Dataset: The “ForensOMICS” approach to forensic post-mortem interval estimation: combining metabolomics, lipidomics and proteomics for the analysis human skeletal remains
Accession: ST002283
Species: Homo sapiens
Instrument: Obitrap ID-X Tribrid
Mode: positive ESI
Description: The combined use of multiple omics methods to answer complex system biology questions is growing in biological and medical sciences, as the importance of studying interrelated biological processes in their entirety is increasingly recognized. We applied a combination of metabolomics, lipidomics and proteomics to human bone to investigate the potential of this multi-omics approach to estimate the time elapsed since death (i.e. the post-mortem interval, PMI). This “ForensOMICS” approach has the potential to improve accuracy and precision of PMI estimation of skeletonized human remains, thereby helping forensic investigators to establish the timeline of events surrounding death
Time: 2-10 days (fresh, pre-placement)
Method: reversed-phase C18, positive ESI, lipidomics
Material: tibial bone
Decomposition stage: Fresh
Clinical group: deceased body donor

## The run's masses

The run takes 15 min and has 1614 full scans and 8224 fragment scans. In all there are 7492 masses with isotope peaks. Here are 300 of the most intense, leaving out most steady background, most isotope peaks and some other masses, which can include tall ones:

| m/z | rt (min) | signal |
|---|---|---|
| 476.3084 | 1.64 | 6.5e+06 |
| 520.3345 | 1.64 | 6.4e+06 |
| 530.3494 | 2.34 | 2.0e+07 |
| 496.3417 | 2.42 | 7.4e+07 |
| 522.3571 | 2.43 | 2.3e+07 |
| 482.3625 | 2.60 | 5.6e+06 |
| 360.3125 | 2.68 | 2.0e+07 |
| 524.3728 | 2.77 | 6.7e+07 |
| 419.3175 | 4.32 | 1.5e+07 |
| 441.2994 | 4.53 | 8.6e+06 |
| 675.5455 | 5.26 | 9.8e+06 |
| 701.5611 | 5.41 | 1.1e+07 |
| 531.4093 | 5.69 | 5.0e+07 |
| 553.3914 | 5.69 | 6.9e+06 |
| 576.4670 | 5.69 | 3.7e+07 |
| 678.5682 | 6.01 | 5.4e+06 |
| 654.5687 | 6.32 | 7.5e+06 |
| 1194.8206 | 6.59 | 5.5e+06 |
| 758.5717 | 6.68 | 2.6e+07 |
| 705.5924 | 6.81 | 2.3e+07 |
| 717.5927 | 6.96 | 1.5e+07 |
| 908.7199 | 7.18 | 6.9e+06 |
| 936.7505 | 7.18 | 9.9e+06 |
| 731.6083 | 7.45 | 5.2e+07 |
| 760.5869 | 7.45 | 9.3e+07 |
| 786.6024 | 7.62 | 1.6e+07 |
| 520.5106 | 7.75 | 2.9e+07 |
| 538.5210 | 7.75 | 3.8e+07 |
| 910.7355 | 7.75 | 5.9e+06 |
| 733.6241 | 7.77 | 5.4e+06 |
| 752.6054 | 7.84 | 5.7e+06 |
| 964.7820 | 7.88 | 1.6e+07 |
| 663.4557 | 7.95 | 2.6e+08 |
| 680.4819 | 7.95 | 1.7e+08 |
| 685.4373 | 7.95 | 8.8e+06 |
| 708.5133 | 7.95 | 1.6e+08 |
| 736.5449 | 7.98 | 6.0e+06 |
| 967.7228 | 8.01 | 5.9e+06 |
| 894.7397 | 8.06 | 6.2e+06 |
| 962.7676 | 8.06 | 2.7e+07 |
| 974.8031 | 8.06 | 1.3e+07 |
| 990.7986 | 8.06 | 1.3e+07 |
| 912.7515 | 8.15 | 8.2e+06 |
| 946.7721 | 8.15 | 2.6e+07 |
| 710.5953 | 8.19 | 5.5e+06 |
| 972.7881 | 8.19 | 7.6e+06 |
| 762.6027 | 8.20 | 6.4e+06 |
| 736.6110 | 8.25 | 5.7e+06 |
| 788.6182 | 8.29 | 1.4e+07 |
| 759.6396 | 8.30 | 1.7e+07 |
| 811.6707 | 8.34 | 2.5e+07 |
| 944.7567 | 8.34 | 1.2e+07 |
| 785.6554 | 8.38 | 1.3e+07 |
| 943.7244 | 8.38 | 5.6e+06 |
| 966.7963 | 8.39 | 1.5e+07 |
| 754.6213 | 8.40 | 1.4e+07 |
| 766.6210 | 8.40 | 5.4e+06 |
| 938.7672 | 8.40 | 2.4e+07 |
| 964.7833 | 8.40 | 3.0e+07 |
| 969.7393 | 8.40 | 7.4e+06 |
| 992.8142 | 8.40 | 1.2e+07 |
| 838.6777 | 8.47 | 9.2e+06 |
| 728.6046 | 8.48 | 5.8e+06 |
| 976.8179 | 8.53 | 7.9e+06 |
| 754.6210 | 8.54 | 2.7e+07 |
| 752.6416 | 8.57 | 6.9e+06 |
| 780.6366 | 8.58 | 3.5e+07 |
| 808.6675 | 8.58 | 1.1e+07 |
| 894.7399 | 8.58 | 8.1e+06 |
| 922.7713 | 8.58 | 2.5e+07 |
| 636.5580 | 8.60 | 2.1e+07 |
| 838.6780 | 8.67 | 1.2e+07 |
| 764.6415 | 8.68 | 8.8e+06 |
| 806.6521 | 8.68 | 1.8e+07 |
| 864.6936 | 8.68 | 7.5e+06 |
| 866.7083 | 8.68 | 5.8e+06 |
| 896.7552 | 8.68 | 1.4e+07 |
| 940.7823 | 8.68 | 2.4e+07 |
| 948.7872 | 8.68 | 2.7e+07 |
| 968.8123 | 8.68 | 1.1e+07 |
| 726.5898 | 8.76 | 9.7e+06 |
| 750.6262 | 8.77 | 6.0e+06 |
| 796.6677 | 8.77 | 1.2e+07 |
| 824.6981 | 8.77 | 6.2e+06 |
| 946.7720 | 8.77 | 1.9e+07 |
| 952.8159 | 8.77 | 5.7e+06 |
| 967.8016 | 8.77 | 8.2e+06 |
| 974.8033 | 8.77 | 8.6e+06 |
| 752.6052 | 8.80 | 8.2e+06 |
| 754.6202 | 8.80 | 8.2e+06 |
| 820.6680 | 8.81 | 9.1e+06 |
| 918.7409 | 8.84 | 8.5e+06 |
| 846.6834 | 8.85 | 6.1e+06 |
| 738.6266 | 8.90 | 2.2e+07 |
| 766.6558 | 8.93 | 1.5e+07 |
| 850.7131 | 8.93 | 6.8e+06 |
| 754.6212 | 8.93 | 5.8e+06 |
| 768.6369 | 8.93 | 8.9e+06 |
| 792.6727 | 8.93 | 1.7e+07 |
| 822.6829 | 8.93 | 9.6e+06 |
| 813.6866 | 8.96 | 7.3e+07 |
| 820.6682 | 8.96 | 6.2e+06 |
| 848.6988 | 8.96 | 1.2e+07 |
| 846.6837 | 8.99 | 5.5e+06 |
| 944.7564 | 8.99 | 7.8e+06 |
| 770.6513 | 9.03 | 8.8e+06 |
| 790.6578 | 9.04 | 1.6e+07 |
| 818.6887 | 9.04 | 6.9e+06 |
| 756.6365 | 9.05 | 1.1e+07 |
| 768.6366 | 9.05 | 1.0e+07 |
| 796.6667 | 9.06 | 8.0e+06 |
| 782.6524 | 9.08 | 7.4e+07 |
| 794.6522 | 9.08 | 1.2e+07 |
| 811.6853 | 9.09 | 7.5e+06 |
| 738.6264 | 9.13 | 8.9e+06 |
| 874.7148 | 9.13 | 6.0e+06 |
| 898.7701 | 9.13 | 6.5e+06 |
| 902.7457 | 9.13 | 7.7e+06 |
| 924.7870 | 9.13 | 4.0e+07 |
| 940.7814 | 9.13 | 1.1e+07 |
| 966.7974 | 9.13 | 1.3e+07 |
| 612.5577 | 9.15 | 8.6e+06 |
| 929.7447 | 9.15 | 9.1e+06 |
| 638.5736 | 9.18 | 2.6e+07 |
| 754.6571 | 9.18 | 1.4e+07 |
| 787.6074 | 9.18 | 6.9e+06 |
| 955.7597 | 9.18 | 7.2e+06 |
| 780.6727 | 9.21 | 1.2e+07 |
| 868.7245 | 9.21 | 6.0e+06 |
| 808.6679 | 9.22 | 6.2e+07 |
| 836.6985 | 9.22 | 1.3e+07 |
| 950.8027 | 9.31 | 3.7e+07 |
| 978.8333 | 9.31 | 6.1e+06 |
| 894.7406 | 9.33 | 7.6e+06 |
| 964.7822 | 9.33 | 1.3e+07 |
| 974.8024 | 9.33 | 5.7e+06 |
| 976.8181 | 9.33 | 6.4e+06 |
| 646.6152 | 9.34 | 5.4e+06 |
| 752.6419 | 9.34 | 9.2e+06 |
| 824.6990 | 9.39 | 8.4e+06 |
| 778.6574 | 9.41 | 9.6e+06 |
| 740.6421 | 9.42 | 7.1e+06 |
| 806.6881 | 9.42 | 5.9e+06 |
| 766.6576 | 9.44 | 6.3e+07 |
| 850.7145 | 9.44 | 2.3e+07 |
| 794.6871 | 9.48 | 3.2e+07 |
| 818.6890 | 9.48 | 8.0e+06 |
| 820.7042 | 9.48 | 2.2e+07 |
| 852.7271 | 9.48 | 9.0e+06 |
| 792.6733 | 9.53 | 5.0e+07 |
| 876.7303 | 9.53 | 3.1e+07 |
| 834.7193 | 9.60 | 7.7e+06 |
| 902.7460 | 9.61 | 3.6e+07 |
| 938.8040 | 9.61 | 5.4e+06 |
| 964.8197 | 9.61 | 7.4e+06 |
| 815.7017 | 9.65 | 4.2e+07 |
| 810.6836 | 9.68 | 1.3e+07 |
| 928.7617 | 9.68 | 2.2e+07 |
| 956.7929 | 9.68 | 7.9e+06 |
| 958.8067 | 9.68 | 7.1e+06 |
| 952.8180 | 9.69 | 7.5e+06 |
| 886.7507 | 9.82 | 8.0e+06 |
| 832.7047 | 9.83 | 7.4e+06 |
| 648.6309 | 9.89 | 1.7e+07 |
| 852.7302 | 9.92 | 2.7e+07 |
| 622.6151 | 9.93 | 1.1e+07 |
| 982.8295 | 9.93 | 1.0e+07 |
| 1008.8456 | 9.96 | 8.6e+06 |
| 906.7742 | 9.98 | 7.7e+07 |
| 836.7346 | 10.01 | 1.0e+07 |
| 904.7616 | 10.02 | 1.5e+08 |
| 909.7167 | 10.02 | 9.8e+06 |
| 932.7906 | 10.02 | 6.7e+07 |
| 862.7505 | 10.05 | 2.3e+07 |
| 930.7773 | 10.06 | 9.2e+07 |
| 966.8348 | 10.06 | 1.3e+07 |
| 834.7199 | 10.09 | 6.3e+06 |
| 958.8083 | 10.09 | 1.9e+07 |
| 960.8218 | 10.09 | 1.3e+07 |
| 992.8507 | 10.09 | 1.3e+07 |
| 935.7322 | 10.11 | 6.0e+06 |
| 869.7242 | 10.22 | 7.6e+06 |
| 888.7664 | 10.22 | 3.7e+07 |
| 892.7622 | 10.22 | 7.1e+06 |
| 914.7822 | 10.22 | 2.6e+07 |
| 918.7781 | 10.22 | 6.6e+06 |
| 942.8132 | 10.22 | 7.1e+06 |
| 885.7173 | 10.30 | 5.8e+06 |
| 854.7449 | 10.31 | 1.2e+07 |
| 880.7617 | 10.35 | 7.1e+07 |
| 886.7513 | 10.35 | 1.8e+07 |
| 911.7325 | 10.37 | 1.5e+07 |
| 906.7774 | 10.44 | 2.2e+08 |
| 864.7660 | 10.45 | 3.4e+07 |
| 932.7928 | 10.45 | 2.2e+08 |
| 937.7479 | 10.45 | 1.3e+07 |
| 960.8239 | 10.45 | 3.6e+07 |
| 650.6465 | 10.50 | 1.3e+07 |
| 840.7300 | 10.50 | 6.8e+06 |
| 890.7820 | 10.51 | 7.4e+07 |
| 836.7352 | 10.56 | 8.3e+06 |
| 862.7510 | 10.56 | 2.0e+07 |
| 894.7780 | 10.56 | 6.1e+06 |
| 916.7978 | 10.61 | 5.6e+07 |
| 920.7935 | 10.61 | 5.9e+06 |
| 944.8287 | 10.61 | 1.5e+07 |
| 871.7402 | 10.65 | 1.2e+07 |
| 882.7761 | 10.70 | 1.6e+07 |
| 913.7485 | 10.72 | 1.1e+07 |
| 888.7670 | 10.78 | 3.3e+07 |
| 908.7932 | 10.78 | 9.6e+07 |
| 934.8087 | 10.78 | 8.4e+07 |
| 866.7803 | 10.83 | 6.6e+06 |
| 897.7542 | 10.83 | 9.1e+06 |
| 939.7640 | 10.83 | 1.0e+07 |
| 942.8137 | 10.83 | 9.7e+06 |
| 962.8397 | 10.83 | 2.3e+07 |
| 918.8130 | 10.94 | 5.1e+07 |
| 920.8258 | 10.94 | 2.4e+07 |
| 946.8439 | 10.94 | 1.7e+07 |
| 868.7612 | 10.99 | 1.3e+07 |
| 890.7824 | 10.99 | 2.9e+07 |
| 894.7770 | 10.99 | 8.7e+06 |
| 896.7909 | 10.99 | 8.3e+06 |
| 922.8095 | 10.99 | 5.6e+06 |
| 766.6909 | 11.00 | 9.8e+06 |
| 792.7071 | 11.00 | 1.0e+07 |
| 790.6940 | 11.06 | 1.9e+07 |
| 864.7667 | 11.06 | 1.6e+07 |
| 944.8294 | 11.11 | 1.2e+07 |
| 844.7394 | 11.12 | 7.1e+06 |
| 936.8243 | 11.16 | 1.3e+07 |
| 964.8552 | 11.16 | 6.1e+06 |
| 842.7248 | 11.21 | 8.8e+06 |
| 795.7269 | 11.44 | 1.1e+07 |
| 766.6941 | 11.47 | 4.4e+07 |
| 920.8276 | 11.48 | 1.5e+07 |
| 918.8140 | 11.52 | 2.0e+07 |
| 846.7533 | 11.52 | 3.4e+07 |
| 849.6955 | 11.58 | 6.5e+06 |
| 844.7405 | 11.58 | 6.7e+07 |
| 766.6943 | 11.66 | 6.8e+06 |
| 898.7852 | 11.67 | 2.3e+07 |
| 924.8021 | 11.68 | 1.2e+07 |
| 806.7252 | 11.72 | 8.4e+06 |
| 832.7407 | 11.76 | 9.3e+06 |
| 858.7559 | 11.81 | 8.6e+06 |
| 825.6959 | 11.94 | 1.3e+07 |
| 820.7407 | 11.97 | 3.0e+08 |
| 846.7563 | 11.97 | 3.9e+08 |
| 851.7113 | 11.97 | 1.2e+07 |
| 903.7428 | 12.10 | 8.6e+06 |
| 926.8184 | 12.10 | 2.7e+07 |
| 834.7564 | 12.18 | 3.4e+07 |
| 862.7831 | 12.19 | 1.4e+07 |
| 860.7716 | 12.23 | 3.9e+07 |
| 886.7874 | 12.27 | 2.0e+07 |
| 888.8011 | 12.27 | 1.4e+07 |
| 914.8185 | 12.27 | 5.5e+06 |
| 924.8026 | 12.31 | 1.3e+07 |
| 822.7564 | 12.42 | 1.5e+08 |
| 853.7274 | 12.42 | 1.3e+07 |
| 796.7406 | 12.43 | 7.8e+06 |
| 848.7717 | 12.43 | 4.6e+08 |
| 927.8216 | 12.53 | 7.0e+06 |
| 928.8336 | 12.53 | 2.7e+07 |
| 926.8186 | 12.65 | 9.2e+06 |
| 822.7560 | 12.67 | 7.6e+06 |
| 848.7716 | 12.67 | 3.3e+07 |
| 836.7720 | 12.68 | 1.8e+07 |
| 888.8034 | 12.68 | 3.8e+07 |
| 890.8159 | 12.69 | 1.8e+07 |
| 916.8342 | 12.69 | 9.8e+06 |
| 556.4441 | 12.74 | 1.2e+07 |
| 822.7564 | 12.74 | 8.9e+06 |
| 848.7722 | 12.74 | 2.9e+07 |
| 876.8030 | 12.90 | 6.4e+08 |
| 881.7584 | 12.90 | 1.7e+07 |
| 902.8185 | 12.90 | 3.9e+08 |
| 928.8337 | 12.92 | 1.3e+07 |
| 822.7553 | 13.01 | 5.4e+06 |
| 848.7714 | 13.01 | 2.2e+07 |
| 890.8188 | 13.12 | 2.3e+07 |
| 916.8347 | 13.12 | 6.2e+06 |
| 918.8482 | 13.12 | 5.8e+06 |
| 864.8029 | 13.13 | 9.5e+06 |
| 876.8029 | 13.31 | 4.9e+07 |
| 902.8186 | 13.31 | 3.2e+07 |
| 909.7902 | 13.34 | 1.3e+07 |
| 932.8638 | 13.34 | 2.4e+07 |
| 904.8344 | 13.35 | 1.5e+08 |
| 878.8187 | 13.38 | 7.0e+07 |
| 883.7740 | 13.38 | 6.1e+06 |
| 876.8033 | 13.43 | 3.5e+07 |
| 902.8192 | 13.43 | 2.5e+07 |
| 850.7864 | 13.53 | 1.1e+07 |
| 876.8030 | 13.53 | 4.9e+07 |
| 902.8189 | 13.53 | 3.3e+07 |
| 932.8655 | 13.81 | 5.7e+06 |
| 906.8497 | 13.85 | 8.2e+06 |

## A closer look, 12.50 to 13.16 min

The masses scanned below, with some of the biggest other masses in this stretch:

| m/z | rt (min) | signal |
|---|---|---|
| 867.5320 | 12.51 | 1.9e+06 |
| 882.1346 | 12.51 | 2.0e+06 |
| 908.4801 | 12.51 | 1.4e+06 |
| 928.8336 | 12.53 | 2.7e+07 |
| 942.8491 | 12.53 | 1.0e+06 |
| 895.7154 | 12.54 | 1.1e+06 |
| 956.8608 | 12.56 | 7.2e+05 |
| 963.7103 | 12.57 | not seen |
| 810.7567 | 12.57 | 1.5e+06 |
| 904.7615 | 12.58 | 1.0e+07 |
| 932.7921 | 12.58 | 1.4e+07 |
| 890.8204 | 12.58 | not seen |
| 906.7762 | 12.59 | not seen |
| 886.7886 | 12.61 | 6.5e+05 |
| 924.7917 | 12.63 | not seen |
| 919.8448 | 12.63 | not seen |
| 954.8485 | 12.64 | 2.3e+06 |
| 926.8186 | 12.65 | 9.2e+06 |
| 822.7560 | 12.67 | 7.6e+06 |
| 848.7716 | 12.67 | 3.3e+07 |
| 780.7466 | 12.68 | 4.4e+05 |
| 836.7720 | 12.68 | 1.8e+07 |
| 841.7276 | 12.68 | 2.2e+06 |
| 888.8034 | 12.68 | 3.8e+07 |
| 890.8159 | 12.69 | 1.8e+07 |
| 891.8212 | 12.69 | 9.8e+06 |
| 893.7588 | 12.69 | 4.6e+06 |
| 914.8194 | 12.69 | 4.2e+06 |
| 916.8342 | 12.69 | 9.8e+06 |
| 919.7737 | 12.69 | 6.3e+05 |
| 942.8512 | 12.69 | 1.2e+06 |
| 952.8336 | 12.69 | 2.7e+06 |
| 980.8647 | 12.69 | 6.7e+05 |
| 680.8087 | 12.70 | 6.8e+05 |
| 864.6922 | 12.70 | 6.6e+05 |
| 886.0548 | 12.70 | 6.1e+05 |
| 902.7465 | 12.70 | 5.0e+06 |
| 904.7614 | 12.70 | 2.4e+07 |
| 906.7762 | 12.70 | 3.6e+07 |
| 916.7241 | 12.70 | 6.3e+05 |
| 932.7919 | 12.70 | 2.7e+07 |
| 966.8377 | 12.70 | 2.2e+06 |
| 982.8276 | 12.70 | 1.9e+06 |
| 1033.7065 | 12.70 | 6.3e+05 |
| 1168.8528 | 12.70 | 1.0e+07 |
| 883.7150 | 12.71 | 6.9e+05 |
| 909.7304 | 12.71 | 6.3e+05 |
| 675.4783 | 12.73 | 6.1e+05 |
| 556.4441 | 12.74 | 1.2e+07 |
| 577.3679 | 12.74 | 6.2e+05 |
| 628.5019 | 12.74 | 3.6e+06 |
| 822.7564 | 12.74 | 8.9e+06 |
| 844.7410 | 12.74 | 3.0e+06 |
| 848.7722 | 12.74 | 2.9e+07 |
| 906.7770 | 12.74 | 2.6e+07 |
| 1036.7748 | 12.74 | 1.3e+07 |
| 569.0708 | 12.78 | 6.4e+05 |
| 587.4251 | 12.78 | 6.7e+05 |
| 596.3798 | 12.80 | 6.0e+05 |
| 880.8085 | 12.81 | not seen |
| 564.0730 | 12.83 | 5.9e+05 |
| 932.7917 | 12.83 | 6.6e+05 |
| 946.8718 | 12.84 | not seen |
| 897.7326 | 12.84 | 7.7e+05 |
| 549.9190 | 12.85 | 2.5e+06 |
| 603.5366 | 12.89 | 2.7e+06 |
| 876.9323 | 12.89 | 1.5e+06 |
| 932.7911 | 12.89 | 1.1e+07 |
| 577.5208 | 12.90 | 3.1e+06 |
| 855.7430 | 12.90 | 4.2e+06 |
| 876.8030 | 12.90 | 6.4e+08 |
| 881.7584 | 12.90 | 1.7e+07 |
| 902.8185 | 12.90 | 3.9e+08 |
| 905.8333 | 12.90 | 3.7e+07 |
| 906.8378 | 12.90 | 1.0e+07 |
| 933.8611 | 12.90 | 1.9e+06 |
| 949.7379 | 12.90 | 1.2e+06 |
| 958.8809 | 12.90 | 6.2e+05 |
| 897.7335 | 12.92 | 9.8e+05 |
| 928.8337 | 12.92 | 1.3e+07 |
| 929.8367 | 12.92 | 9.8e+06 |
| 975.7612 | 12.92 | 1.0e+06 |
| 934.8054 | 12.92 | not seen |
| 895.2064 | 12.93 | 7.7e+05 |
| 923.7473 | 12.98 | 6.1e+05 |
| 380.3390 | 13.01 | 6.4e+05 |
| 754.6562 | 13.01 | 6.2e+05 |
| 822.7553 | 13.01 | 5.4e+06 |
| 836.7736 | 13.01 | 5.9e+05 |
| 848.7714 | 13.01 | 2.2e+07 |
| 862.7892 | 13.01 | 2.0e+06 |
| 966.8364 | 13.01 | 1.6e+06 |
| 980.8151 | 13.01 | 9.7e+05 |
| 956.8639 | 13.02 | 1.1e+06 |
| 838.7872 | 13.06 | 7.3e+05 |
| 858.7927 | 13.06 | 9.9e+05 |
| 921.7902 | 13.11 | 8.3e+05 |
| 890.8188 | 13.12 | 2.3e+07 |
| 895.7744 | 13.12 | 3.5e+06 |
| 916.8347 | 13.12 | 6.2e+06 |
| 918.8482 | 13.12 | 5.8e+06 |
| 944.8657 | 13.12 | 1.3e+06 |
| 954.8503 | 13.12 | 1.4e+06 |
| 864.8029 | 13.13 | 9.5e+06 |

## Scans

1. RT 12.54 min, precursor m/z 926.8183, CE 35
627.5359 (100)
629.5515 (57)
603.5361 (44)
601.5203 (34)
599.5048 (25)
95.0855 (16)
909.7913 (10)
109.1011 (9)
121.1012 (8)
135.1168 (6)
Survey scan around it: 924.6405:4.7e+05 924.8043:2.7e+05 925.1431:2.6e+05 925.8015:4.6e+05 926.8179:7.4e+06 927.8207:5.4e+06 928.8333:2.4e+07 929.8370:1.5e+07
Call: Level 3: TG 56:5 | C59H104O6 | [M+NH4]+.
Peaks: 95.0855 C7H11+; 109.1011 C8H13+; 121.1012 C9H13+; 135.1168 C10H15+; 599.5048 C39H67O4+; 601.5203 C39H69O4+; 603.5361 C39H71O4+; 627.5359 C41H71O4+; 629.5515 C41H73O4+; 909.7913 C59H105O6+ loss of NH3

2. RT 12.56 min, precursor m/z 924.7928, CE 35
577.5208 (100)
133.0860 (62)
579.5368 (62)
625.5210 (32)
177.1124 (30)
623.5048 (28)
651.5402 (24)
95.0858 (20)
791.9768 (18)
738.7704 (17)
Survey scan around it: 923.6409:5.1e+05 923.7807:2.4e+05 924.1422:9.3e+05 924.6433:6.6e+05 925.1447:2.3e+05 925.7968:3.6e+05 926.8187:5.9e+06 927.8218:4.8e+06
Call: Best ion formula, uncertain: C55H106NO9+.
Peaks: 95.0858 C7H11+; 577.5208 C37H69O4+; 579.5368 C37H71O4+; 651.5402 C36H75O9+; 738.7704 C48H100NO3+

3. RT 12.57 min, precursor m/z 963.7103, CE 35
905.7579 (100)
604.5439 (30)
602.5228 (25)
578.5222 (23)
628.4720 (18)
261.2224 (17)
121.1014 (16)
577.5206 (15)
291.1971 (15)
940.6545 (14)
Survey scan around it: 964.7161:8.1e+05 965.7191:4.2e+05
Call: Low-mass fragments fit 121.1014 C9H13+. No formula scored well. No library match.

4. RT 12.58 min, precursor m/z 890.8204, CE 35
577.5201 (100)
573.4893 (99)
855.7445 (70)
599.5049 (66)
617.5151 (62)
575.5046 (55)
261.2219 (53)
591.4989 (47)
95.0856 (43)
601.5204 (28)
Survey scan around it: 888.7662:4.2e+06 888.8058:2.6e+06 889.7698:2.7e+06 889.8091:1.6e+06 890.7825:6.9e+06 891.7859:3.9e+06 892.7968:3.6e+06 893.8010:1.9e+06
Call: Best ion formula, uncertain: C56H108NO6+.
Peaks: 95.0856 C7H11+; 261.2219 C18H29O+; 575.5046 C37H67O4+; 577.5201 C37H69O4+; 591.4989 C37H67O5+

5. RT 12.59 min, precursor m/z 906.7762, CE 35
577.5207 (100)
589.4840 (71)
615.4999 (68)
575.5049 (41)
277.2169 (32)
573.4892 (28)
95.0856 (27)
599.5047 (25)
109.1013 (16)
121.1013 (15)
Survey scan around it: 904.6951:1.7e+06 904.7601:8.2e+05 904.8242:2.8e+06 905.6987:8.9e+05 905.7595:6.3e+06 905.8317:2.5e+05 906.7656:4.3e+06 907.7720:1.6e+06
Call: Best ion formula, uncertain: C55H104NO8+.
Peaks: 95.0856 C7H11+; 109.1013 C8H13+; 121.1013 C9H13+; 277.2169 C18H29O2+; 573.4892 C37H65O4+; 575.5049 C37H67O4+; 577.5207 C37H69O4+; 589.4840 C37H65O5+

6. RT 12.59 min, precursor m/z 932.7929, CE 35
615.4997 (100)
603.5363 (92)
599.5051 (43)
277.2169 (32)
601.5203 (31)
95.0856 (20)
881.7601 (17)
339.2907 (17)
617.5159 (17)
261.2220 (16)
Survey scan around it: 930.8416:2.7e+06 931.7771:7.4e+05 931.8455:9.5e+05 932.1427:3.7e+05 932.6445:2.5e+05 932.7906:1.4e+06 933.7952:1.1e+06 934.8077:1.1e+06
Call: Likely formula C57H102O8 ([M+NH4]+, ion C57H106NO8+). Estimated probability 0.96.
Peaks: 95.0856 C7H11+; 261.2220 C18H29O+; 277.2169 C18H29O2+; 339.2907 C21H39O3+; 599.5051 C39H67O4+; 601.5203 C39H69O4+; 603.5363 C39H71O4+; 615.4997 C39H67O5+; 617.5159 C39H69O5+

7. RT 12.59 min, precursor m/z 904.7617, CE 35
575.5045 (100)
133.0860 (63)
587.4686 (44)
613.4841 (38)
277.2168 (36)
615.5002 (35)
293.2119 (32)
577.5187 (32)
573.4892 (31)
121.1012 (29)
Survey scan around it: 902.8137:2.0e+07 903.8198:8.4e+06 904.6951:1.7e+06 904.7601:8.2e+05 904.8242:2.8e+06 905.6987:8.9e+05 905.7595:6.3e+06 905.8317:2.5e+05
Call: Low-mass fragments fit 121.1012 C9H13+. No formula scored well. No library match. The spectrum may be mixed.

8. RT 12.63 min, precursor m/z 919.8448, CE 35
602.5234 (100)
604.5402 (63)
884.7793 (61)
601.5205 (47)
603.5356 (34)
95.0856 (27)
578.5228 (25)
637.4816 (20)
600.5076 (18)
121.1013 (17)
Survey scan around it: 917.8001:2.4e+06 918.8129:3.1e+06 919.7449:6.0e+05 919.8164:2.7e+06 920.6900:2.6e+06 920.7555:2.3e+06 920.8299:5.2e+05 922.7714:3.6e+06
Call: Low-mass fragments fit 121.1013 C9H13+, 95.0856 C7H11+. No formula scored well. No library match.

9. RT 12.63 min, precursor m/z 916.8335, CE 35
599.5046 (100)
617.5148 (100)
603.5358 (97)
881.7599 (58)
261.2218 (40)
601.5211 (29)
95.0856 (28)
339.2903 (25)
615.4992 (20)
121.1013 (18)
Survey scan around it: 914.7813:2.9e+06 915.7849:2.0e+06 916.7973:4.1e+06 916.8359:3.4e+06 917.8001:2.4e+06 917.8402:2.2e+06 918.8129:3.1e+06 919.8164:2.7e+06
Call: Best ion formula, uncertain: C58H110NO6+. The spectrum may be mixed.
Peaks: 95.0856 C7H11+; 121.1013 C9H13+; 261.2218 C18H29O+; 339.2903 C21H39O3+; 601.5211 C39H69O4+; 603.5358 C39H71O4+; 617.5148 C39H69O5+

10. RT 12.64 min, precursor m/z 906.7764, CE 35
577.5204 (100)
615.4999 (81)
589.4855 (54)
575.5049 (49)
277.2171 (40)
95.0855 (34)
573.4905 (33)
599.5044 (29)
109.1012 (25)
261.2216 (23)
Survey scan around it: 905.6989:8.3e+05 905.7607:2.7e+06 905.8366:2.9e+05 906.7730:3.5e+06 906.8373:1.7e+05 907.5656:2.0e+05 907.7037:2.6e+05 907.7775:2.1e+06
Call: Best ion formula, uncertain: C55H104NO8+.
Peaks: 95.0855 C7H11+; 109.1012 C8H13+; 261.2216 C18H29O+; 277.2171 C18H29O2+; 573.4905 C37H65O4+; 575.5049 C37H67O4+; 577.5204 C37H69O4+; 589.4855 C37H65O5+

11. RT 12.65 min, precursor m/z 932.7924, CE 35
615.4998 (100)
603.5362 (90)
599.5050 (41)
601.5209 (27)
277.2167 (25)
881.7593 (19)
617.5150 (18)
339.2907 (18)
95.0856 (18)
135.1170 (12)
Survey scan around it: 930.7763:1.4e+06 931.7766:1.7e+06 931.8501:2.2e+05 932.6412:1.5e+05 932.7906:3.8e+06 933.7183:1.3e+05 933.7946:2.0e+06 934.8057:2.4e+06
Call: Likely formula C57H102O8 ([M+NH4]+, ion C57H106NO8+). Estimated probability 0.96. Likely class: Glycerolipids.
Peaks: 95.0856 C7H11+; 135.1170 C10H15+; 277.2167 C18H29O2+; 339.2907 C21H39O3+; 599.5050 C39H67O4+; 601.5209 C39H69O4+; 603.5362 C39H71O4+; 615.4998 C39H67O5+; 617.5150 C39H69O5+

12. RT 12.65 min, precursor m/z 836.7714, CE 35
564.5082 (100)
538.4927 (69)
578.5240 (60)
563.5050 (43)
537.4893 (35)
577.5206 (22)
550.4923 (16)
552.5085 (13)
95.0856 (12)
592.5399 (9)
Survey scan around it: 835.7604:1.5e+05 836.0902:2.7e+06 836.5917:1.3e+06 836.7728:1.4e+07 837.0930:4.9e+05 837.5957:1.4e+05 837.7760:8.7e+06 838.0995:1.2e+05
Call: Lipid: TG 49:1 (C52H98O6, [M+NH4]+).
Peaks: 95.0856 C7H11+; 537.4893 C34H65O4+; 563.5050 C36H67O4+; 577.5206 C37H69O4+

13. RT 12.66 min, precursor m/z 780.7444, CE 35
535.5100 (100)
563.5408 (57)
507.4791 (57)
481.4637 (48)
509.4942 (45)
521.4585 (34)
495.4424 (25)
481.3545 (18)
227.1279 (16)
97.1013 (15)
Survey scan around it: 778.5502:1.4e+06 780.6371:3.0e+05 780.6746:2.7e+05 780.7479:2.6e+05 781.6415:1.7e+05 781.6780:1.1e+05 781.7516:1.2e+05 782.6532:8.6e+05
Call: Likely formula C49H94O5 ([M+NH4]+, ion C49H98NO5+). Estimated probability 0.94.
Peaks: 97.1013 C7H13+; 227.1279 C12H19O4+; 481.4637 C31H61O3+; 495.4424 C31H59O4+; 507.4791 C33H63O3+; 509.4942 C33H65O3+; 535.5100 C35H67O3+; 563.5408 C37H71O3+

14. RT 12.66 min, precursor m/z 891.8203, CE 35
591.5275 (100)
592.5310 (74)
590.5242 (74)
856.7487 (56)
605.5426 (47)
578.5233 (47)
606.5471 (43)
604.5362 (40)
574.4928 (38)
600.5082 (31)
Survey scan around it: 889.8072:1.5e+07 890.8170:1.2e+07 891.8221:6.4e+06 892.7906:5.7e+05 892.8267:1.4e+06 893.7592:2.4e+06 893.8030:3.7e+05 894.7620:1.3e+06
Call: Composition C56H108NO6+; not identified further. The selected precursor is its M+1 isotope peak.

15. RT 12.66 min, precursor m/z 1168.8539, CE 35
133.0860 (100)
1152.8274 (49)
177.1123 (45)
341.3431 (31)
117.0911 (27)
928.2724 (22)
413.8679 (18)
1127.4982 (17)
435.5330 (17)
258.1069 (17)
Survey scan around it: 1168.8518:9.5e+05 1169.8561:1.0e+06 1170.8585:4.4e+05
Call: Best ion formula, uncertain: C58H122NO21+. This scan alone may not settle the call.

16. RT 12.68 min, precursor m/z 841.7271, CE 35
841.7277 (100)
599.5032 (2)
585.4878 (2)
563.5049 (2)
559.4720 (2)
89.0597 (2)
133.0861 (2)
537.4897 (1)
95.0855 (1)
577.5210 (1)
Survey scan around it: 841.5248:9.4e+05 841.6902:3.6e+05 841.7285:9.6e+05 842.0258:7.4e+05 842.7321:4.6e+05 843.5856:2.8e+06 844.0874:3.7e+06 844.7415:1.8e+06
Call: Appears at about the same time as scan 12, and the two masses fit one molecule, C52H98O6, as [M+NH4]+ there and [M+Na]+ here. That would make the ion C52H98NaO6+.
Peaks: 95.0855 C7H11+; 537.4897 C34H65O4+; 563.5049 C36H67O4+; 577.5210 C37H69O4+; 585.4878 C36H66NaO4+; 599.5032 C37H68NaO4+; 841.7277 C52H98NaO6+ (precursor)

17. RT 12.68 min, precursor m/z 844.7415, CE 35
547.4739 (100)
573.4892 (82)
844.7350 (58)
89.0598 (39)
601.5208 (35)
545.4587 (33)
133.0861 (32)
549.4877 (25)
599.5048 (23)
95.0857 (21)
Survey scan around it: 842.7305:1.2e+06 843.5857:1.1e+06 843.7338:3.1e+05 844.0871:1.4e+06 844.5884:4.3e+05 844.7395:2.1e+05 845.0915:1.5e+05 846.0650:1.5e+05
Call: Likely formula C53H94O6 ([M+NH4]+, ion C53H98NO6+). Estimated probability 0.99. Likely class: Glycerolipids.
Peaks: 95.0857 C7H11+; 545.4587 C35H61O4+; 547.4739 C35H63O4+; 549.4877 C35H65O4+; 573.4892 C37H65O4+; 599.5048 C39H67O4+; 601.5208 C39H69O4+; 844.7350 C53H98NO6+ (precursor)

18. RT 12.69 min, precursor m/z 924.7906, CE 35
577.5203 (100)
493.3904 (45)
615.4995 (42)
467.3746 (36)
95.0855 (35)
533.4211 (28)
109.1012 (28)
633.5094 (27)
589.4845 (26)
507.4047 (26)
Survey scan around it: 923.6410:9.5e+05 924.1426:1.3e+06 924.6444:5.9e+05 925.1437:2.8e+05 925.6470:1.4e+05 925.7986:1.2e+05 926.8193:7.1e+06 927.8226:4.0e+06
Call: Best ion formula, uncertain: C55H106NO9+.
Peaks: 95.0855 C7H11+; 109.1012 C8H13+; 467.3746 C28H51O5+; 493.3904 C30H53O5+; 507.4047 C31H55O5+; 577.5203 C37H69O4+

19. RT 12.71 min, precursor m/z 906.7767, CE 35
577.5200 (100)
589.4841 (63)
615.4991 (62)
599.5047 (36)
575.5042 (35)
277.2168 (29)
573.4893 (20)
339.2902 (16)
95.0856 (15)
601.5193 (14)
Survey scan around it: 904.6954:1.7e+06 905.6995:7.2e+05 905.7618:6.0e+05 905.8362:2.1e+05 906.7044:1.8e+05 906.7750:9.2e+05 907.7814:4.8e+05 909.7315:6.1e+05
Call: Best ion formula, uncertain: C55H104NO8+.
Peaks: 95.0856 C7H11+; 277.2168 C18H29O2+; 339.2902 C21H39O3+; 573.4893 C37H65O4+; 575.5042 C37H67O4+; 577.5200 C37H69O4+; 589.4841 C37H65O5+; 601.5193 C39H69O4+

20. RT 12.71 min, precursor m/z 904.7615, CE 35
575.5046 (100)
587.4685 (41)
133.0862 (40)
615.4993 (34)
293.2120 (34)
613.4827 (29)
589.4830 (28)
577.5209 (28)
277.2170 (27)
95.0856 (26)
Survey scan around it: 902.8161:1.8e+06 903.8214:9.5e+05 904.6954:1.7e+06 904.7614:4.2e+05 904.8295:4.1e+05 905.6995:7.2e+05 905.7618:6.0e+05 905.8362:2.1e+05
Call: Low-mass fragments fit 95.0856 C7H11+. No formula scored well. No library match. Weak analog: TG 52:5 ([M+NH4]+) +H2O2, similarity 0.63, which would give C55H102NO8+. The spectrum may be mixed.

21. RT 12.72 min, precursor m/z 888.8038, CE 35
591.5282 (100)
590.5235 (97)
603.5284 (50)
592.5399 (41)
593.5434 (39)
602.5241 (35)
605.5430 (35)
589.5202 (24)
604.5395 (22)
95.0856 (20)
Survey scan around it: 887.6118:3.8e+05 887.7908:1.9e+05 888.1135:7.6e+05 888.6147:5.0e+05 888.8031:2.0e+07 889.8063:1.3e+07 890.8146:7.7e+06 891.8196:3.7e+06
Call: Composition C56H106NO6+; not identified further.

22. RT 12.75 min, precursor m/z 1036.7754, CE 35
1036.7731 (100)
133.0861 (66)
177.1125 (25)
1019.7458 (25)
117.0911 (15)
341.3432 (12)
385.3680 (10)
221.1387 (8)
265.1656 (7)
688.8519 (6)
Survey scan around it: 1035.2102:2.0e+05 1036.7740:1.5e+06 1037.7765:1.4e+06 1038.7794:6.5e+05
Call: [M+NH4]+ of C52H106O18; a weak lead is CCCCCCCCCCCCCCCCCCOCCOCCOCCOCCOCCOCCOCCOCCOCCOCCOCCOCCOCCOCCOCCOCCOCCO or something close to it. Estimated probability 0.51.
Possible structures for C52H106O18 [M+NH4]+ (probability): CCCCCCCCCCCCCCCCCCOCCOCCOCCOCCOCCOCCOCCOCCOCCOCCOCCOCCOCCOCCOCCOCCOCCO, p=0.17; none of these, p=0.83
Peaks: 117.0911 C6H13O2+; 177.1125 C8H17O4+; 221.1387 C10H21O5+; 265.1656 C12H25O6+; 341.3432 C22H45O2+; 385.3680 C24H49O3+; 1019.7458 C52H107O18+ loss of NH3; 1036.7731 C52H110NO18+ (precursor)

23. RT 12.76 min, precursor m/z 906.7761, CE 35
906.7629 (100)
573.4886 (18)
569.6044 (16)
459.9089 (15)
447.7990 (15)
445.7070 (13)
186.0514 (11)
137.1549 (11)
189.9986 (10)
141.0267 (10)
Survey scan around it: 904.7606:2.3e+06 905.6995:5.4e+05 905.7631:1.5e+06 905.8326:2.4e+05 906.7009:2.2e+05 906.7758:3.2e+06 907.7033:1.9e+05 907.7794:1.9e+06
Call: Composition C55H104NO8+; not identified further. This scan alone may not settle the call.

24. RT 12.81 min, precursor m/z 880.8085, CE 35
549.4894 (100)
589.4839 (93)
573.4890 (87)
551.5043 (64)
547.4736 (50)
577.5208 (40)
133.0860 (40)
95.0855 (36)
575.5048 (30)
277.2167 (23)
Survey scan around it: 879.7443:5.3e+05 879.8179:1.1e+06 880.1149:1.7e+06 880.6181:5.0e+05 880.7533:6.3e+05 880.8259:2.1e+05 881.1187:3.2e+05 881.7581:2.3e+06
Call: Low-mass fragments fit 95.0855 C7H11+. No formula scored well. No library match.

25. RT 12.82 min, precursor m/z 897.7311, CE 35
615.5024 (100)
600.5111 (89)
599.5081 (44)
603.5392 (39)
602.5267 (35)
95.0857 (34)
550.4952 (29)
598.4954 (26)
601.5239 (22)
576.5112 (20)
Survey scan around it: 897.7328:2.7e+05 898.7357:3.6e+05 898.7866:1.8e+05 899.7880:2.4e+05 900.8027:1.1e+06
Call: Low-mass fragments fit 95.0857 C7H11+. No formula scored well. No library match.

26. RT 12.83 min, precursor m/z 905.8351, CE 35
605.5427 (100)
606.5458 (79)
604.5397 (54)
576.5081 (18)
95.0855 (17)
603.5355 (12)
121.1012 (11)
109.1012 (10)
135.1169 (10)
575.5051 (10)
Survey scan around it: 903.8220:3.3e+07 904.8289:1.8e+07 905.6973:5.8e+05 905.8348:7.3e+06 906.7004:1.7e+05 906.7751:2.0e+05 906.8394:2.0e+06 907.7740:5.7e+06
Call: Best ion formula, uncertain: C57H110NO6+. The selected precursor is its M+1 isotope peak.

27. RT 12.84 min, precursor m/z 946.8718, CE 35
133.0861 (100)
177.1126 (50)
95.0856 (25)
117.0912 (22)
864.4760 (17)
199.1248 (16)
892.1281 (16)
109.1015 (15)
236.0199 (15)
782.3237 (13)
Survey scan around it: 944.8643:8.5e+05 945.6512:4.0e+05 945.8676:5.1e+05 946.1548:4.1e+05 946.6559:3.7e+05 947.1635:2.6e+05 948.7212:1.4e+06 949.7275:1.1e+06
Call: Best ion formula, uncertain: C60H114NO6+.

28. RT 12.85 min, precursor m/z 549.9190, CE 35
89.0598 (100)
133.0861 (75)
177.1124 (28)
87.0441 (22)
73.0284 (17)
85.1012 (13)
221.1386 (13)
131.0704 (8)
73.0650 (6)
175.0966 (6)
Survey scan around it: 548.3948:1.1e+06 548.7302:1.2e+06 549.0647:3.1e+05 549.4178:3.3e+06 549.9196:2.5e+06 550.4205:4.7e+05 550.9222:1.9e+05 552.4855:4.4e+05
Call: Low-mass fragments fit 131.0704 C6H11O3+, 89.0598 C4H9O2+, 87.0441 C4H7O2+, 85.1012 C6H13+, 73.0650 C4H9O+, 73.0284 C3H5O2+. No formula scored well. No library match. The spectrum may be mixed.

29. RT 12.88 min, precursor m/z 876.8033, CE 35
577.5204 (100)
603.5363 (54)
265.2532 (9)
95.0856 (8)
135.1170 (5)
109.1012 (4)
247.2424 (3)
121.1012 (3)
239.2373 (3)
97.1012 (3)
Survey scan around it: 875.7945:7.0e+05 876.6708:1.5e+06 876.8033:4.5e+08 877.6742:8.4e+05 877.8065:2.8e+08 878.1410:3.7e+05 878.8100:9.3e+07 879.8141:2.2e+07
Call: Level 3: TG 52:2 | C55H102O6 | [M+NH4]+.
Peaks: 95.0856 C7H11+; 135.1170 C10H15+; 265.2532 C18H33O+; 577.5204 C37H69O4+; 603.5363 C39H71O4+

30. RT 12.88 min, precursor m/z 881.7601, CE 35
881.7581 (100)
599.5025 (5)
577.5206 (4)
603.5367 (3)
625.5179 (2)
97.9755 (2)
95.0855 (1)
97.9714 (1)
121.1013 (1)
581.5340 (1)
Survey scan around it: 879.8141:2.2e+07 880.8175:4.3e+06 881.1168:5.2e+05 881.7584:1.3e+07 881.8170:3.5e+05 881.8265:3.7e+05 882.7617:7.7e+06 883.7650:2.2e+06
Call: Elutes with scan 29, and the two masses fit one molecule, C55H102O6, as [M+NH4]+ there and [M+Na]+ here. So this ion is probably C55H102NaO6+.
Peaks: 95.0855 C7H11+; 121.1013 C9H13+; 577.5206 C37H69O4+; 603.5367 C39H71O4+; 625.5179 C39H70NaO4+; 881.7581 C55H102NaO6+ (precursor)

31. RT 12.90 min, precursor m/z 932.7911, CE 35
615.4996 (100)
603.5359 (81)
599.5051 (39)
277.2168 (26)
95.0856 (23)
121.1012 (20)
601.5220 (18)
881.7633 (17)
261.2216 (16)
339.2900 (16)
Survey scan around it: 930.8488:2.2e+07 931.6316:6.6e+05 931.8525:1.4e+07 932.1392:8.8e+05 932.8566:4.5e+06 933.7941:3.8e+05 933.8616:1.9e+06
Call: Likely formula C57H102O8 ([M+NH4]+, ion C57H106NO8+). Estimated probability 0.94. Likely class: Glycerolipids.
Peaks: 95.0856 C7H11+; 121.1012 C9H13+; 261.2216 C18H29O+; 277.2168 C18H29O2+; 339.2900 C21H39O3+; 599.5051 C39H67O4+; 601.5220 C39H69O4+; 603.5359 C39H71O4+; 615.4996 C39H67O5+

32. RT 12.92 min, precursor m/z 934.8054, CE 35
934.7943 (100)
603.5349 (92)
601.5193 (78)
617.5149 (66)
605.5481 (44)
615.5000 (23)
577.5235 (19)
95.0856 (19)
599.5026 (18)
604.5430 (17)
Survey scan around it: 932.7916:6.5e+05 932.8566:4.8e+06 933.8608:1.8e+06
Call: Low-mass fragments fit 95.0856 C7H11+. No formula scored well. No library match.

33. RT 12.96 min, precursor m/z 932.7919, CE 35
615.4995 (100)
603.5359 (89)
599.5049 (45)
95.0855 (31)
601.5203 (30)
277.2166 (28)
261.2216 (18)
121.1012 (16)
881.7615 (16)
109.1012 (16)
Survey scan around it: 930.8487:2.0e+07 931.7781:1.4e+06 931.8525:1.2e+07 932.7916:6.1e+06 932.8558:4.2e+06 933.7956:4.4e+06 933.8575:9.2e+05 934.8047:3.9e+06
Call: Likely formula C57H102O8 ([M+NH4]+, ion C57H106NO8+). Estimated probability 0.96. Likely class: Glycerolipids.
Peaks: 95.0855 C7H11+; 109.1012 C8H13+; 121.1012 C9H13+; 261.2216 C18H29O+; 277.2166 C18H29O2+; 599.5049 C39H67O4+; 601.5203 C39H69O4+; 603.5359 C39H71O4+; 615.4995 C39H67O5+

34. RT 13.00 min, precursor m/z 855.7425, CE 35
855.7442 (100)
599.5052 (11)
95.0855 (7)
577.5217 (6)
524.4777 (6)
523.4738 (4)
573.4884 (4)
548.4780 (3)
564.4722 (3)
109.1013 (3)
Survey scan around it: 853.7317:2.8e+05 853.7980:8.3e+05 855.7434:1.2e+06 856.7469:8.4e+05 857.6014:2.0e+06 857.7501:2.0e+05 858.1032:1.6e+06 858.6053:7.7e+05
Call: Best ion formula, uncertain: C55H99O6+.
Peaks: 95.0855 C7H11+; 109.1013 C8H13+; 523.4738 C33H63O4+; 573.4884 C37H65O4+; 577.5217 C37H69O4+; 599.5052 C39H67O4+; 855.7442 C55H99O6+ (precursor)

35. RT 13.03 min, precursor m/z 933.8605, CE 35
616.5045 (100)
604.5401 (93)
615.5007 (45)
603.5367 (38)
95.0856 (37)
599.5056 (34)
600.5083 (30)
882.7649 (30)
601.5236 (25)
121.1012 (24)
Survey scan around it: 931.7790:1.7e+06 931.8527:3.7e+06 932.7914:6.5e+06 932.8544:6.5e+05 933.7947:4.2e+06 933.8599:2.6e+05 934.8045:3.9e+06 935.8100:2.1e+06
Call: Composition C58H113N2O6+; not identified further. Another ion of the same compound would help confirm this. Estimated probability 0.91. The spectrum may be mixed.
Peaks: 95.0856 C7H11+; 121.1012 C9H13+; 603.5367 C39H71O4+

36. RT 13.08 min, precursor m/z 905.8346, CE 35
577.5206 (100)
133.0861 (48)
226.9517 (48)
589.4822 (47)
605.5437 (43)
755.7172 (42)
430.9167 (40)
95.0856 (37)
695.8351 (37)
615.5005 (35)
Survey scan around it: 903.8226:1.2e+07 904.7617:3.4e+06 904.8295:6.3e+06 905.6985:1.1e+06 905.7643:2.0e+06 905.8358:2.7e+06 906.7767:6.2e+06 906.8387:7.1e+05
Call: Low-mass fragments fit 95.0856 C7H11+. No formula scored well. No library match. The spectrum may be mixed.

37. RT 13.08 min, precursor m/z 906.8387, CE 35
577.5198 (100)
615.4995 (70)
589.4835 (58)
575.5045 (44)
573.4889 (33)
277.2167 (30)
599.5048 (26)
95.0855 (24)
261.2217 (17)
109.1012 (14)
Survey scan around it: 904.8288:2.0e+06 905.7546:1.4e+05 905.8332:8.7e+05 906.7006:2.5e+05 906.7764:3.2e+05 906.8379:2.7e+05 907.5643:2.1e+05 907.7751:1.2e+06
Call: Best ion formula, uncertain: C57H110NO6+. The spectrum may be mixed.

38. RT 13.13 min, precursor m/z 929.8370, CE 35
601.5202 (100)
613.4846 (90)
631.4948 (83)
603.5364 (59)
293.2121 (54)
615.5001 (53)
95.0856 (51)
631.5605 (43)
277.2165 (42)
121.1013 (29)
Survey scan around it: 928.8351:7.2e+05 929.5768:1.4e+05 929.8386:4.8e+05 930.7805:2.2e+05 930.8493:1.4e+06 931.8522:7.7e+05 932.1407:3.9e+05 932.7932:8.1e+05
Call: Best ion formula, uncertain: C59H110NO6+.

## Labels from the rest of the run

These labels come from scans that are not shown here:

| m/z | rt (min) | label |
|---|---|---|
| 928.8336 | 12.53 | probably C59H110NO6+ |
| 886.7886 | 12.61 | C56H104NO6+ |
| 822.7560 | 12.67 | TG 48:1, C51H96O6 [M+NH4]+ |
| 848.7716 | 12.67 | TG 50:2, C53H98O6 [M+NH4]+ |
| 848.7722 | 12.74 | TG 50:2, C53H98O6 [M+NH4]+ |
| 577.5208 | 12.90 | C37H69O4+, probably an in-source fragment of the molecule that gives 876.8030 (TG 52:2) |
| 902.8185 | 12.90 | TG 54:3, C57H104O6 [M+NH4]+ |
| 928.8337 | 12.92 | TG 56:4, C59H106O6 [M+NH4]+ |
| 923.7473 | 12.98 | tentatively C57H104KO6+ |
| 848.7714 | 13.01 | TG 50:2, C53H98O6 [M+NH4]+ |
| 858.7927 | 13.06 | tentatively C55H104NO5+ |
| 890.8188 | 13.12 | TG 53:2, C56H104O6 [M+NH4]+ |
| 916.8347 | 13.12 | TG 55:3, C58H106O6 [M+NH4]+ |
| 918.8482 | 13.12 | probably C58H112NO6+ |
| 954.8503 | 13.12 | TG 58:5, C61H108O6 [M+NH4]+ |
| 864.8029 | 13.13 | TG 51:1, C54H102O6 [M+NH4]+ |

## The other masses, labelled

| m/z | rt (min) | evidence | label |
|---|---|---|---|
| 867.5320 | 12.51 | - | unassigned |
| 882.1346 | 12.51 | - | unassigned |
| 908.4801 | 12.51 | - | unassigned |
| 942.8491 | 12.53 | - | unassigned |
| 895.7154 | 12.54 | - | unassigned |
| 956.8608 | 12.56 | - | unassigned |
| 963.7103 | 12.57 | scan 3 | unassigned |
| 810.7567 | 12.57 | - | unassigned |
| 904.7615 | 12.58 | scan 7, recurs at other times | unassigned (perhaps background, or a peak's tail) |
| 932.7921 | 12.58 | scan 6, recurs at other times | probably C57H102O8 [M+NH4]+ (perhaps background, or a peak's tail) |
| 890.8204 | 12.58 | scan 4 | tentatively C56H108NO6+ (not in the survey scan, so doubtful) |
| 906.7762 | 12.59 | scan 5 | tentatively C55H104NO8+ (not in the survey scan, so doubtful) |
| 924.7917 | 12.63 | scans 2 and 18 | tentatively C55H106NO9+ (not in the survey scan, so doubtful) |
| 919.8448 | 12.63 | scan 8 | unassigned |
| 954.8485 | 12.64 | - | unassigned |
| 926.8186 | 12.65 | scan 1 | TG 56:5, C59H104O6 [M+NH4]+ |
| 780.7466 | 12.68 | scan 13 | probably C49H94O5 [M+NH4]+ |
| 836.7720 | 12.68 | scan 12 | TG 49:1, C52H98O6 [M+NH4]+ |
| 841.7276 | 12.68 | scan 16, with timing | probably [M+Na]+ of the molecule that gives 836.7720 (TG 49:1) |
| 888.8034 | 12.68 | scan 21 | probably C56H106NO6+, which with 893.7588 and 909.7304 fits [M+NH4]+ of C56H102O6 |
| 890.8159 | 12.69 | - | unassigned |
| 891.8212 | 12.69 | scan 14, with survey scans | probably an isotope peak of 890.8159 |
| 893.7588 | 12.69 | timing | probably [M+Na]+ of the molecule that gives 888.8034 (C56H102O6) |
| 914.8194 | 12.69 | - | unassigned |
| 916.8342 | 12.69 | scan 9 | tentatively C58H110NO6+ (the spectrum may be mixed) |
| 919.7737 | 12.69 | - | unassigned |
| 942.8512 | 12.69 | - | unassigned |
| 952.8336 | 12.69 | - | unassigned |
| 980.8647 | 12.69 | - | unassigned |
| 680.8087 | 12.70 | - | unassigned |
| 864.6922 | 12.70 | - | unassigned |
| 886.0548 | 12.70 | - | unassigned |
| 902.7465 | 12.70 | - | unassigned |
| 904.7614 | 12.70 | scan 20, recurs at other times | unassigned (perhaps background, or a peak's tail) |
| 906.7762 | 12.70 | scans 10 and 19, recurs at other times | tentatively C55H104NO8+ (perhaps background, or a peak's tail) |
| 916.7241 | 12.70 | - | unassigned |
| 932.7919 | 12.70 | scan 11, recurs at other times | probably C57H102O8 [M+NH4]+ (perhaps background, or a peak's tail) |
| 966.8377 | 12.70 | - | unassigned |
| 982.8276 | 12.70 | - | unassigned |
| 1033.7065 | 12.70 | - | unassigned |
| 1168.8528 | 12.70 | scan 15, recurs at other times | tentatively C58H122NO21+ (perhaps background, or a peak's tail) |
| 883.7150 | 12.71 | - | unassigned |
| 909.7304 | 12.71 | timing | probably [M+K]+ of the molecule that gives 888.8034 (C56H102O6) |
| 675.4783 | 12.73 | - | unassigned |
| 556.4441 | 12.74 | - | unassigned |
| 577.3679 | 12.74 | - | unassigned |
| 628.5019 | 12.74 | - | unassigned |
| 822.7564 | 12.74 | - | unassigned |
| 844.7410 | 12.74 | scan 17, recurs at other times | probably C53H94O6 [M+NH4]+ (perhaps background, or a peak's tail) |
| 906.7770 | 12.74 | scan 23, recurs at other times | probably C55H104NO8+ (perhaps background, or a peak's tail) |
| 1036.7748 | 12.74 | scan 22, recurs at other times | tentatively CCCCCCCCCCCCCCCCCCOCCOCCOCCOCCOCCOCCOCCOCCOCCOCCOCCOCCOCCOCCOCCOCCOCCO or an isomer, C52H106O18 [M+NH4]+, usually a lab contaminant (perhaps background, or a peak's tail) |
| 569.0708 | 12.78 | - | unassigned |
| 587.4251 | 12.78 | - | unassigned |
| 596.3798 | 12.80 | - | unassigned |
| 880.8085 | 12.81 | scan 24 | unassigned |
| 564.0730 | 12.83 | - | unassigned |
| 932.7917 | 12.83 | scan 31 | probably C57H102O8 [M+NH4]+ |
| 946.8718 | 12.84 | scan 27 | perhaps an isotope peak of C60H114NO6+ (not in the survey scan, so doubtful) |
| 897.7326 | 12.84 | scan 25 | unassigned |
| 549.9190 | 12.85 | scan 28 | unassigned |
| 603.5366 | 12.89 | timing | probably an in-source fragment of the molecule that gives 876.8030 (TG 52:2) |
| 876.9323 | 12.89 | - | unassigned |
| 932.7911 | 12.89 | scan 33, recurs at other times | probably C57H102O8 [M+NH4]+ (perhaps background, or a peak's tail) |
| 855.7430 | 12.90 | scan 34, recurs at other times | tentatively C55H99O6+ (perhaps background, or a peak's tail) |
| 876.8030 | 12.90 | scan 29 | TG 52:2, C55H102O6 [M+NH4]+ |
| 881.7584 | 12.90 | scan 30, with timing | probably [M+Na]+ of the molecule that gives 876.8030 (TG 52:2) |
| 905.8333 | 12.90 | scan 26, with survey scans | probably an isotope peak of 902.8185 |
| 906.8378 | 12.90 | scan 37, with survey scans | probably an isotope peak of 902.8185 |
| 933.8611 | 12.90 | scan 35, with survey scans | probably an isotope peak of 930.8491, and not the ion that its scan alone suggests |
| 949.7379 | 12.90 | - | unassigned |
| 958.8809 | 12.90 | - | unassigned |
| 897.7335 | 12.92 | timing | probably [M+K]+ of the molecule that gives 876.8030 (TG 52:2) |
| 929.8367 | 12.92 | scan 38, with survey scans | probably an isotope peak of 928.8337 |
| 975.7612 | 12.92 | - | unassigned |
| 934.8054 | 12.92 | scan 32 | unassigned |
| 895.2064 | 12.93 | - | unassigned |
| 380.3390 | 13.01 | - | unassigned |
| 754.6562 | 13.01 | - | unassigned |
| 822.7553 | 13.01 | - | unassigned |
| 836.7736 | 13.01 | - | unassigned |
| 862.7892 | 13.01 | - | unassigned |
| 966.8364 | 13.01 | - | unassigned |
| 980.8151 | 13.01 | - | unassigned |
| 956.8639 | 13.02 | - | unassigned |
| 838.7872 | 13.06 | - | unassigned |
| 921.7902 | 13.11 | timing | probably [M+Na]+ of the molecule that gives 916.8347 (TG 55:3) |
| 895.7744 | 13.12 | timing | probably [M+Na]+ of the molecule that gives 890.8188 (TG 53:2) |
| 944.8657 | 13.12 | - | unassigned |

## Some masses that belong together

- At 12.68 min, 2 masses probably come from one molecule, TG 49:1 (C52H98O6): 836.7720 [M+NH4]+ and 841.7276 [M+Na]+.
- At 12.68 min, 3 masses probably come from one molecule, C56H102O6: 888.8034 [M+NH4]+, 893.7588 [M+Na]+ and 909.7304 [M+K]+.
- At 12.90 min, 5 masses probably come from one molecule, TG 52:2 (C55H102O6): 876.8030 [M+NH4]+, 881.7584 [M+Na]+, 897.7335 [M+K]+, 577.5208 fragment and 603.5366 fragment.
- At 13.12 min, 2 masses probably come from one molecule, TG 53:2 (C56H104O6): 890.8188 [M+NH4]+ and 895.7744 [M+Na]+.
- At 13.12 min, 2 masses probably come from one molecule, TG 55:3 (C58H106O6): 916.8347 [M+NH4]+ and 921.7902 [M+Na]+.